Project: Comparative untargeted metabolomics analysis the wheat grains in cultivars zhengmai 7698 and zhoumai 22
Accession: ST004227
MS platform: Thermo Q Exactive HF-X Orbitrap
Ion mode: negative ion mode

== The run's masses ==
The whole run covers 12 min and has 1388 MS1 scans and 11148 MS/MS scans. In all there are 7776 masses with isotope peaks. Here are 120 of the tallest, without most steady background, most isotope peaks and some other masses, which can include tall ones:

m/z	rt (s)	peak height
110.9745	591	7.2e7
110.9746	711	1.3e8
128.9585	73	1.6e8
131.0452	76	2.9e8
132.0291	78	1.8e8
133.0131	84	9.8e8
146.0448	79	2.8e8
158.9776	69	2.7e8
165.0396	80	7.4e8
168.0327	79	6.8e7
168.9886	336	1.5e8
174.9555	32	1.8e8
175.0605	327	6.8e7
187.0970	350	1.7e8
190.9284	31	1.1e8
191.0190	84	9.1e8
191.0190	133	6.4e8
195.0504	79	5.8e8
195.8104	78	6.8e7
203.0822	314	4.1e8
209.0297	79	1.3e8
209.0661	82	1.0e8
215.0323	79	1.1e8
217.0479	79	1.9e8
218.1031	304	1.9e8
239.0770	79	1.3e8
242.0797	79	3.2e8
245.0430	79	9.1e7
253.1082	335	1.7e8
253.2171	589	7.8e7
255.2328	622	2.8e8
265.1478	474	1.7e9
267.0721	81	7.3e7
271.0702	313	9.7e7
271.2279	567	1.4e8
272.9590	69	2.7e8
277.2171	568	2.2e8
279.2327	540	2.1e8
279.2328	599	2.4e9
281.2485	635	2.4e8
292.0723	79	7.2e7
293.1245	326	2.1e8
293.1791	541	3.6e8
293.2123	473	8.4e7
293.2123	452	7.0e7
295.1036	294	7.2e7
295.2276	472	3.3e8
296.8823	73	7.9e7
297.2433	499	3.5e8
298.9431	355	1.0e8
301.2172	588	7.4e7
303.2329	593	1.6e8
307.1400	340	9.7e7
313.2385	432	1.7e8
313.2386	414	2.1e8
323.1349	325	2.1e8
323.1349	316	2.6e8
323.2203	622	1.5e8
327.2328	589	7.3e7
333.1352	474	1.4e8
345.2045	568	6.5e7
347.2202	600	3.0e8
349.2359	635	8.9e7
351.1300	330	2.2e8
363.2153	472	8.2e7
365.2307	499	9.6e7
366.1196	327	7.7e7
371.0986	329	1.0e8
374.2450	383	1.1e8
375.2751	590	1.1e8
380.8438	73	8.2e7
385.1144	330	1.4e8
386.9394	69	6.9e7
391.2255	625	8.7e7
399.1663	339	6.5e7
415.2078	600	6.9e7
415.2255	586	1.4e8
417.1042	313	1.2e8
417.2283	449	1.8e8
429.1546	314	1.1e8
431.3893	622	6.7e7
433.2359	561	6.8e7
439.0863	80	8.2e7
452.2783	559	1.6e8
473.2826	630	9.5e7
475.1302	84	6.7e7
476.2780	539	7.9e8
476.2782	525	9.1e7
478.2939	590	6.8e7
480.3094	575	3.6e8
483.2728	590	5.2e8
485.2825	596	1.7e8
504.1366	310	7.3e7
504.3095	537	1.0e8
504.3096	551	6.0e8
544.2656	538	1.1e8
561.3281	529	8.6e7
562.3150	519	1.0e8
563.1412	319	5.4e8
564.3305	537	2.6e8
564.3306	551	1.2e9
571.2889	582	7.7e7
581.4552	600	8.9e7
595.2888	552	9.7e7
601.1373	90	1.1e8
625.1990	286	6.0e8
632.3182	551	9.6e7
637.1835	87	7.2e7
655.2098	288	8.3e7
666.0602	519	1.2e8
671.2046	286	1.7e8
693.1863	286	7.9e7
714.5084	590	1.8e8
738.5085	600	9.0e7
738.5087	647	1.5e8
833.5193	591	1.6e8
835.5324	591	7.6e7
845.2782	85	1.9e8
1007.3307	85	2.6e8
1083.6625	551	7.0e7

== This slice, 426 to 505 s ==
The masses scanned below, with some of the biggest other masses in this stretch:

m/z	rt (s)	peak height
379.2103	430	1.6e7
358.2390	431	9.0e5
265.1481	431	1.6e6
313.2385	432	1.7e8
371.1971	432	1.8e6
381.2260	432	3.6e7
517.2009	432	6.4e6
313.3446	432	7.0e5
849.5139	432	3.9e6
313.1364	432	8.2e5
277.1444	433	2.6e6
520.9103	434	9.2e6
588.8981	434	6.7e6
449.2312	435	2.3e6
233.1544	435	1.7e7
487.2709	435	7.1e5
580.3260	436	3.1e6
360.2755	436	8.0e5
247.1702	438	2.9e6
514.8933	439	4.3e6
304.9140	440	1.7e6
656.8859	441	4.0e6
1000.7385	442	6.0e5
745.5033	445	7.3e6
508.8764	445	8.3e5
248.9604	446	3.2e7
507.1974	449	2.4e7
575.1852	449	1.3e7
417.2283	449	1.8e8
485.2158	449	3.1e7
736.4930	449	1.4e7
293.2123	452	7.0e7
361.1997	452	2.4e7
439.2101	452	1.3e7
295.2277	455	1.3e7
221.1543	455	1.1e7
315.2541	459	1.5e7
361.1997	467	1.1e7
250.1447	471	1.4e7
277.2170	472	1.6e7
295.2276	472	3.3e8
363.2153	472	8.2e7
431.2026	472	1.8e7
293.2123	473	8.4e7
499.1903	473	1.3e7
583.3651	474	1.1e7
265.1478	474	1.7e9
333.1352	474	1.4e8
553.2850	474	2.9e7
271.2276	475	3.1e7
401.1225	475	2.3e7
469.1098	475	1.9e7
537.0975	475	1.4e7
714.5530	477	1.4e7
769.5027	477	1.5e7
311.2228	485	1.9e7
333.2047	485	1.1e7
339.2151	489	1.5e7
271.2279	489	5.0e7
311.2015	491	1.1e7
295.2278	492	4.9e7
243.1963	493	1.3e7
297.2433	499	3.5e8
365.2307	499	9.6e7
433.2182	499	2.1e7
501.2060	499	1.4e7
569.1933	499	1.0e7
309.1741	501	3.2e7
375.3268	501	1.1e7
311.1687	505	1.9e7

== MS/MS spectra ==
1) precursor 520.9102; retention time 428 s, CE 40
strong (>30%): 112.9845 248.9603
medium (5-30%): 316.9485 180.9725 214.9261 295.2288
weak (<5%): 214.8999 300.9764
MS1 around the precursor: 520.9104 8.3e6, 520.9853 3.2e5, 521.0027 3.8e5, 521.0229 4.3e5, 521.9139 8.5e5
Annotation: Likely inorganic or metal-containing ion.

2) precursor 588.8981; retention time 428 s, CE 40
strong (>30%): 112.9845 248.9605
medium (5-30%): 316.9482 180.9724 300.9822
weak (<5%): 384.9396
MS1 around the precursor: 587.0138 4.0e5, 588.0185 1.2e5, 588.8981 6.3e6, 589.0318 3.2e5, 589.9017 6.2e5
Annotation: Likely inorganic or metal-containing ion.

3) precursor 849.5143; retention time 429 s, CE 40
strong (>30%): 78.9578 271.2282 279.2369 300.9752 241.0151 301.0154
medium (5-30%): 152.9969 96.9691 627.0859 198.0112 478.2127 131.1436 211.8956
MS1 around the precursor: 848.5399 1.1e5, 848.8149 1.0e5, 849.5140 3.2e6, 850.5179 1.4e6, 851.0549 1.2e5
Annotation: Tentatively the lipid PI 34:2;O (C43H79O14P, [M-H]-).

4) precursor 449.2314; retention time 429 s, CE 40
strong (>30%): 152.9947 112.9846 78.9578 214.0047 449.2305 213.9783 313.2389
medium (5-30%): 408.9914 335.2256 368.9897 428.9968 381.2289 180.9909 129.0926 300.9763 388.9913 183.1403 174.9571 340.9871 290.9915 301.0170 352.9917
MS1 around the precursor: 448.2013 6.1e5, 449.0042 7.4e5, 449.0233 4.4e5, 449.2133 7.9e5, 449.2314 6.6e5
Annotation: Best ion formula, uncertain: C21H38O8P-. A better scan would help confirm this. The spectrum may be mixed.

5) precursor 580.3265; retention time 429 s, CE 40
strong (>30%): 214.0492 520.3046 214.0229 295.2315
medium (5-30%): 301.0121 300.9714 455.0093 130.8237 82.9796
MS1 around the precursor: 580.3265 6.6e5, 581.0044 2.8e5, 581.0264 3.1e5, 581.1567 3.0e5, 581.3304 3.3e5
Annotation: Tentatively the lipid LPC 18:2;O (C26H50NO8P, [M+HCOO]-). A better scan would help confirm this. The spectrum may be mixed.

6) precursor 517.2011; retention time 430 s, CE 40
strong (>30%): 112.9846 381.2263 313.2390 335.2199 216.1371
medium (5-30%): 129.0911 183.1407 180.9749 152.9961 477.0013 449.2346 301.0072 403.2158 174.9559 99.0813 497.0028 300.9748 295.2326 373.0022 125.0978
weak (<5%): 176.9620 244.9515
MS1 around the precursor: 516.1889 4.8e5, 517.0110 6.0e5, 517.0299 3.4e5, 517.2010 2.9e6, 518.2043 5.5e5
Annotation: No confident formula. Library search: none.

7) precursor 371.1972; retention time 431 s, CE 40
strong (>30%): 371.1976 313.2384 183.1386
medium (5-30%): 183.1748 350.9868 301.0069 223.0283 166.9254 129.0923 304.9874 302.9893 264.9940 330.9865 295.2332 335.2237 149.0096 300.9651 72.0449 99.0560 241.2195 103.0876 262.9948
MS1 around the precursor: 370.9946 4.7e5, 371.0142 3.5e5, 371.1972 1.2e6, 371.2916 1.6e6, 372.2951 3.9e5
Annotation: No confident formula. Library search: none. The spectrum may be mixed.

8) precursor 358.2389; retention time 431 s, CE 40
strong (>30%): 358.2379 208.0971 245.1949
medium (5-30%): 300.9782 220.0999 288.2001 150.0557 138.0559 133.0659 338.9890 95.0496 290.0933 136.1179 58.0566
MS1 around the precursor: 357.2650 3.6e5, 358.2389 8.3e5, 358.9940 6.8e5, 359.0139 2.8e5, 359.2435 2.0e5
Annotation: Best ion formula, uncertain: C22H32NO3-.

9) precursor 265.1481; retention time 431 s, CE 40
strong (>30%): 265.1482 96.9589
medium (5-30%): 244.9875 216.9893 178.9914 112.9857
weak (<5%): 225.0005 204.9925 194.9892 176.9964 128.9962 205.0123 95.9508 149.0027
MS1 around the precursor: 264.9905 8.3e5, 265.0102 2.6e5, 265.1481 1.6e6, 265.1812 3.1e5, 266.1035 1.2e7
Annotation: Tentative formulas, best first: C12H25O4S- 0.09. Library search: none. The spectrum may be mixed.

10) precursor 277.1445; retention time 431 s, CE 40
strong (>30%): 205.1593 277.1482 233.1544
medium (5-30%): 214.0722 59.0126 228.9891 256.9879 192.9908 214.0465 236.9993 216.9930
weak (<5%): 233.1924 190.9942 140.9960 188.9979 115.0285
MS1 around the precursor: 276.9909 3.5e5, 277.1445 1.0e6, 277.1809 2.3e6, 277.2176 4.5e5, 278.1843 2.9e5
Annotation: C16H21O4-; most likely C16H22O4 as [M-H]-. No structure assigned. A better scan would help confirm this. The spectrum may be mixed.
Ranked candidates for C16H22O4 [M-H]-:
- 14% Octyl hydrogen phthalate, CCCCCCCCOC(=O)c1ccccc1C(=O)O
- 9% MEHP, CCCCC(CC)COC(=O)c1ccccc1C(=O)O
- 77% other

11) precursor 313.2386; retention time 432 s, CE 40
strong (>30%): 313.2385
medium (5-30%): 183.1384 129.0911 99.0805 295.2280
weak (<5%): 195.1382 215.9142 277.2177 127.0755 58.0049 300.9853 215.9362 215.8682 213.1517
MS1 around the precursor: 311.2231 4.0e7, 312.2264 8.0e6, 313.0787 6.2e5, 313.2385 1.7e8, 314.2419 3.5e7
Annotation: FA 18:1;O2, C18H34O4, [M-H]- (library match). Only the carbons, unsaturation and extra oxygens of the chain are known.

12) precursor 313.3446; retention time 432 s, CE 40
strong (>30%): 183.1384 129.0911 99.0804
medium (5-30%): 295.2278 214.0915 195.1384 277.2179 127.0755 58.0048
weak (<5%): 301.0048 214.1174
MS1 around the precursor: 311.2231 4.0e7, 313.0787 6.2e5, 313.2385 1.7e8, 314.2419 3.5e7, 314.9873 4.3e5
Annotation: No confident formula. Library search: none. The spectrum may be mixed.

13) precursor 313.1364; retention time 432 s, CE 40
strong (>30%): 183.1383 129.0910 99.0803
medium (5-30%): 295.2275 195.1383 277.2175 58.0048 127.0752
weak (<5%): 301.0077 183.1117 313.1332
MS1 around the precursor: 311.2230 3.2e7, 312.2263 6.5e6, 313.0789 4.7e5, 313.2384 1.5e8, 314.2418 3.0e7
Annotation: Tentative formulas, best first: C19H22O2P- 0.40. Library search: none. The spectrum may be mixed.

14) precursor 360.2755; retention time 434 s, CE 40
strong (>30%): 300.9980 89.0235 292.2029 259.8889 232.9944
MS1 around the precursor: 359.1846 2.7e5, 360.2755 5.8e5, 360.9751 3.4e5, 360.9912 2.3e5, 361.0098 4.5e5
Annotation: Best ion formula, uncertain: C19H38NO5-. The spectrum may be mixed.

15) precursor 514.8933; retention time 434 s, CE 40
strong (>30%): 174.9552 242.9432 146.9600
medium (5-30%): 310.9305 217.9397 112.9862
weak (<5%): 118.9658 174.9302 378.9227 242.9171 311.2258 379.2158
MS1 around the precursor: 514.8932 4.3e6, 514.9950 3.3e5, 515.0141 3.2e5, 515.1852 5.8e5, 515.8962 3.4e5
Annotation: Likely inorganic or metal-containing ion. A better scan would help confirm this.

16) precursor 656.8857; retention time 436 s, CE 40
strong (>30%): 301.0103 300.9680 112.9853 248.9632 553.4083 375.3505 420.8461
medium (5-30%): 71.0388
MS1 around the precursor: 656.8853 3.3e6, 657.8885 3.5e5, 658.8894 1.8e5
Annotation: Likely inorganic or metal-containing ion.

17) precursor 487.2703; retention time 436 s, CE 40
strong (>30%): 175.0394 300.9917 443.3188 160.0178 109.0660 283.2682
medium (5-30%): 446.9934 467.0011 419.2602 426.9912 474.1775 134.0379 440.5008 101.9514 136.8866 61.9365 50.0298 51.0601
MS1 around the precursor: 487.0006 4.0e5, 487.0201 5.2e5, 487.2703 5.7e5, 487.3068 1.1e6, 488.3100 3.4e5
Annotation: Best ion formula, uncertain: C28H39O7-. The spectrum may be mixed.

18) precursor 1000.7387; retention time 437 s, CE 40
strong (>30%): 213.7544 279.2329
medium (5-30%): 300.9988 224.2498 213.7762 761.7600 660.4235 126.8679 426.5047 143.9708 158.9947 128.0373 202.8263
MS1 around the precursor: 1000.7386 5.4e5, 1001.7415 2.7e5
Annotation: Best ion formula, uncertain: C59H103NO9P-. Some main peaks are unassigned, so the spectrum may be mixed.

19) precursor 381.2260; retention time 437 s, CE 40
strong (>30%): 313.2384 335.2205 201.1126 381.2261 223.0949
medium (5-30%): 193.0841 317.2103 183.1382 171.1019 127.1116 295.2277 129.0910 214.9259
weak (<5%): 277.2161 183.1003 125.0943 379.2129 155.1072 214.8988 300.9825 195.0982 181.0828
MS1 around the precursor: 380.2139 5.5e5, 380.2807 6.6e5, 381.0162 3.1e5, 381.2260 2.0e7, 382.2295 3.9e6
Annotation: Comes out with scan 11, and the two masses fit one molecule, C18H34O4, as [M-H]- there and [M-H+HCOONa]- here. The ion is then C19H34NaO6-.

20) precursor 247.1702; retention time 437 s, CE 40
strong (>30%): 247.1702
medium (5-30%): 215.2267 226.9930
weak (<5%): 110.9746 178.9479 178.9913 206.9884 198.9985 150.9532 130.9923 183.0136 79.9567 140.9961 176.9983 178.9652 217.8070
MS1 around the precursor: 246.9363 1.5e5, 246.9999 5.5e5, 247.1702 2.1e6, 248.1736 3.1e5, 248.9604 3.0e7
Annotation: Best ion formula, uncertain: C16H23O2-. This ion alone may not settle the call.

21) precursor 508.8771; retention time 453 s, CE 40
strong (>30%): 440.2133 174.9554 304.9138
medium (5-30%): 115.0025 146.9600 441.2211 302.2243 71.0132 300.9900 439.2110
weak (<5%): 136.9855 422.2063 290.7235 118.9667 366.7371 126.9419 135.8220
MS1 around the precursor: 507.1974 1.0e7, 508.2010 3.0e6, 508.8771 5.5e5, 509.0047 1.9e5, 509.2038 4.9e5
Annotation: Likely inorganic or metal-containing ion. A better scan would help confirm this. The spectrum may be mixed.

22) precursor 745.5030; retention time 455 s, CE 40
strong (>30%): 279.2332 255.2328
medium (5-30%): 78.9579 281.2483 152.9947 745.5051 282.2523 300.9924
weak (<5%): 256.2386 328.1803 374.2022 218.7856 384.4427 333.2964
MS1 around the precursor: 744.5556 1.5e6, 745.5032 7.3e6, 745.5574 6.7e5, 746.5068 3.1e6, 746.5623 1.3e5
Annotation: Best ion formula, uncertain: C40H74O10P-. This spectrum alone may not be enough to confirm it.

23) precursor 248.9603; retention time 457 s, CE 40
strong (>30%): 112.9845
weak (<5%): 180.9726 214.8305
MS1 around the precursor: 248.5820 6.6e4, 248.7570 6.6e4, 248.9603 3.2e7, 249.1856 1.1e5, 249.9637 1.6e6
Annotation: Probably not a sample metabolite as such: salt cluster ion, C4O4F6Na-.

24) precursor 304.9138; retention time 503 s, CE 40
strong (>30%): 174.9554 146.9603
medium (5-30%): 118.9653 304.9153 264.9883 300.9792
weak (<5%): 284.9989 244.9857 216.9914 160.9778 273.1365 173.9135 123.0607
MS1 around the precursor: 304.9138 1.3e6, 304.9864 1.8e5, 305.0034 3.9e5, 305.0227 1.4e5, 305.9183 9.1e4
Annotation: Likely inorganic or metal-containing ion.

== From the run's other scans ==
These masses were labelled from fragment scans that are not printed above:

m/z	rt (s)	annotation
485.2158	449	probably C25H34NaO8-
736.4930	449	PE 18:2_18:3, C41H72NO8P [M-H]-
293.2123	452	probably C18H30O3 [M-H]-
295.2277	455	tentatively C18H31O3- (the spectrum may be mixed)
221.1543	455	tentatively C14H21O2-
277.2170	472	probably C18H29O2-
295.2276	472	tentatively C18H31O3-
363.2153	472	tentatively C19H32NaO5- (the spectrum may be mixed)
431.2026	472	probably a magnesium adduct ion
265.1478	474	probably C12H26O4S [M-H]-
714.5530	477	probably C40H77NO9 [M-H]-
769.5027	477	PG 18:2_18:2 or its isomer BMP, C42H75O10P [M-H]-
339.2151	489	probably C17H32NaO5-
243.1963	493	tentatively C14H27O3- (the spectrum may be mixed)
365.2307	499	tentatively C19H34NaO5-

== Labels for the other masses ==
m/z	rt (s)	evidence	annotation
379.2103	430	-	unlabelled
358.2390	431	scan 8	tentatively C22H32NO3-
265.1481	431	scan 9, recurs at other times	unlabelled (perhaps background, or a peak's tail)
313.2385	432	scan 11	putatively FA 18:1;O2, C18H34O4 [M-H]-
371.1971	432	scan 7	unlabelled
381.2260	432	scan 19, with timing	probably [M-H+HCOONa]- of the molecule that gives 313.2385 (putatively FA 18:1;O2)
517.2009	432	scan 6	unlabelled
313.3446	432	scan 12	unlabelled
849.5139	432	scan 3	tentatively PI 34:2;O, C43H79O14P [M-H]-
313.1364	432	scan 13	unlabelled
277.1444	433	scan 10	probably C16H22O4 [M-H]- (the spectrum may be mixed)
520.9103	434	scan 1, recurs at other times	probably an inorganic or metal-containing ion (perhaps background, or a peak's tail)
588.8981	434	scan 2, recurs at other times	probably an inorganic or metal-containing ion (perhaps background, or a peak's tail)
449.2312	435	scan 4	tentatively C21H38O8P- (the spectrum may be mixed)
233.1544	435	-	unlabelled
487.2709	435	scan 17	tentatively C28H39O7- (the spectrum may be mixed)
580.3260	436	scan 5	tentatively LPC 18:2;O, C26H50NO8P [M+HCOO]- (the spectrum may be mixed)
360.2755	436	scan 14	tentatively C19H38NO5- (the spectrum may be mixed)
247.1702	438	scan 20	tentatively C16H23O2-
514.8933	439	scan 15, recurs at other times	probably an inorganic or metal-containing ion (perhaps background, or a peak's tail)
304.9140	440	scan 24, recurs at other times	probably an inorganic or metal-containing ion (perhaps background, or a peak's tail)
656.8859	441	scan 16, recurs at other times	probably an inorganic or metal-containing ion (perhaps background, or a peak's tail)
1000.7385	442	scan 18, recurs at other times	tentatively C59H103NO9P- (the spectrum may be mixed) (perhaps background, or a peak's tail)
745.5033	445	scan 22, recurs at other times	tentatively C40H74O10P- (perhaps background, or a peak's tail)
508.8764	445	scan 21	probably an inorganic or metal-containing ion
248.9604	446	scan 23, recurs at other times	probably a salt cluster ion (perhaps background, or a peak's tail)
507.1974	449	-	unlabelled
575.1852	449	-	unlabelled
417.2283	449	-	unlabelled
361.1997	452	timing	probably [M-H+HCOONa]- of the molecule that gives 293.2123 (C18H30O3)
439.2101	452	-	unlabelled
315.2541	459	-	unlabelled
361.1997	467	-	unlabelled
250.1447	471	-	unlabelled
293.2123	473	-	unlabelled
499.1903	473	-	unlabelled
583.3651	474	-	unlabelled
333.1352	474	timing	probably [M-H+HCOONa]- of the molecule that gives 265.1478 (C12H26O4S)
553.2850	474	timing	probably [2M+Na-2H]- of the molecule that gives 265.1478 (C12H26O4S)
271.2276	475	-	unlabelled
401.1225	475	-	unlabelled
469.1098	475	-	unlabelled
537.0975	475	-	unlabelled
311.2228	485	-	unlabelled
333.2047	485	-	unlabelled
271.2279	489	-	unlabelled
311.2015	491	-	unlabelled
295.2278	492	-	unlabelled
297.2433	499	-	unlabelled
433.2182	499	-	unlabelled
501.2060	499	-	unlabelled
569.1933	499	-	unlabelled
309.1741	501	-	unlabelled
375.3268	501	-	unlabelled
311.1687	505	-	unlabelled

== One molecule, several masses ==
- At 432 s, 2 masses probably come from one molecule, putatively FA 18:1;O2 (C18H34O4): 313.2385 [M-H]- and 381.2260 [M-H+HCOONa]-.
- At 452 s, 2 masses probably come from one molecule, C18H30O3: 293.2123 [M-H]- and 361.1997 [M-H+HCOONa]-.
- At 474 s, 3 masses probably come from one molecule, C12H26O4S: 265.1478 [M-H]-, 333.1352 [M-H+HCOONa]- and 553.2850 [2M+Na-2H]-.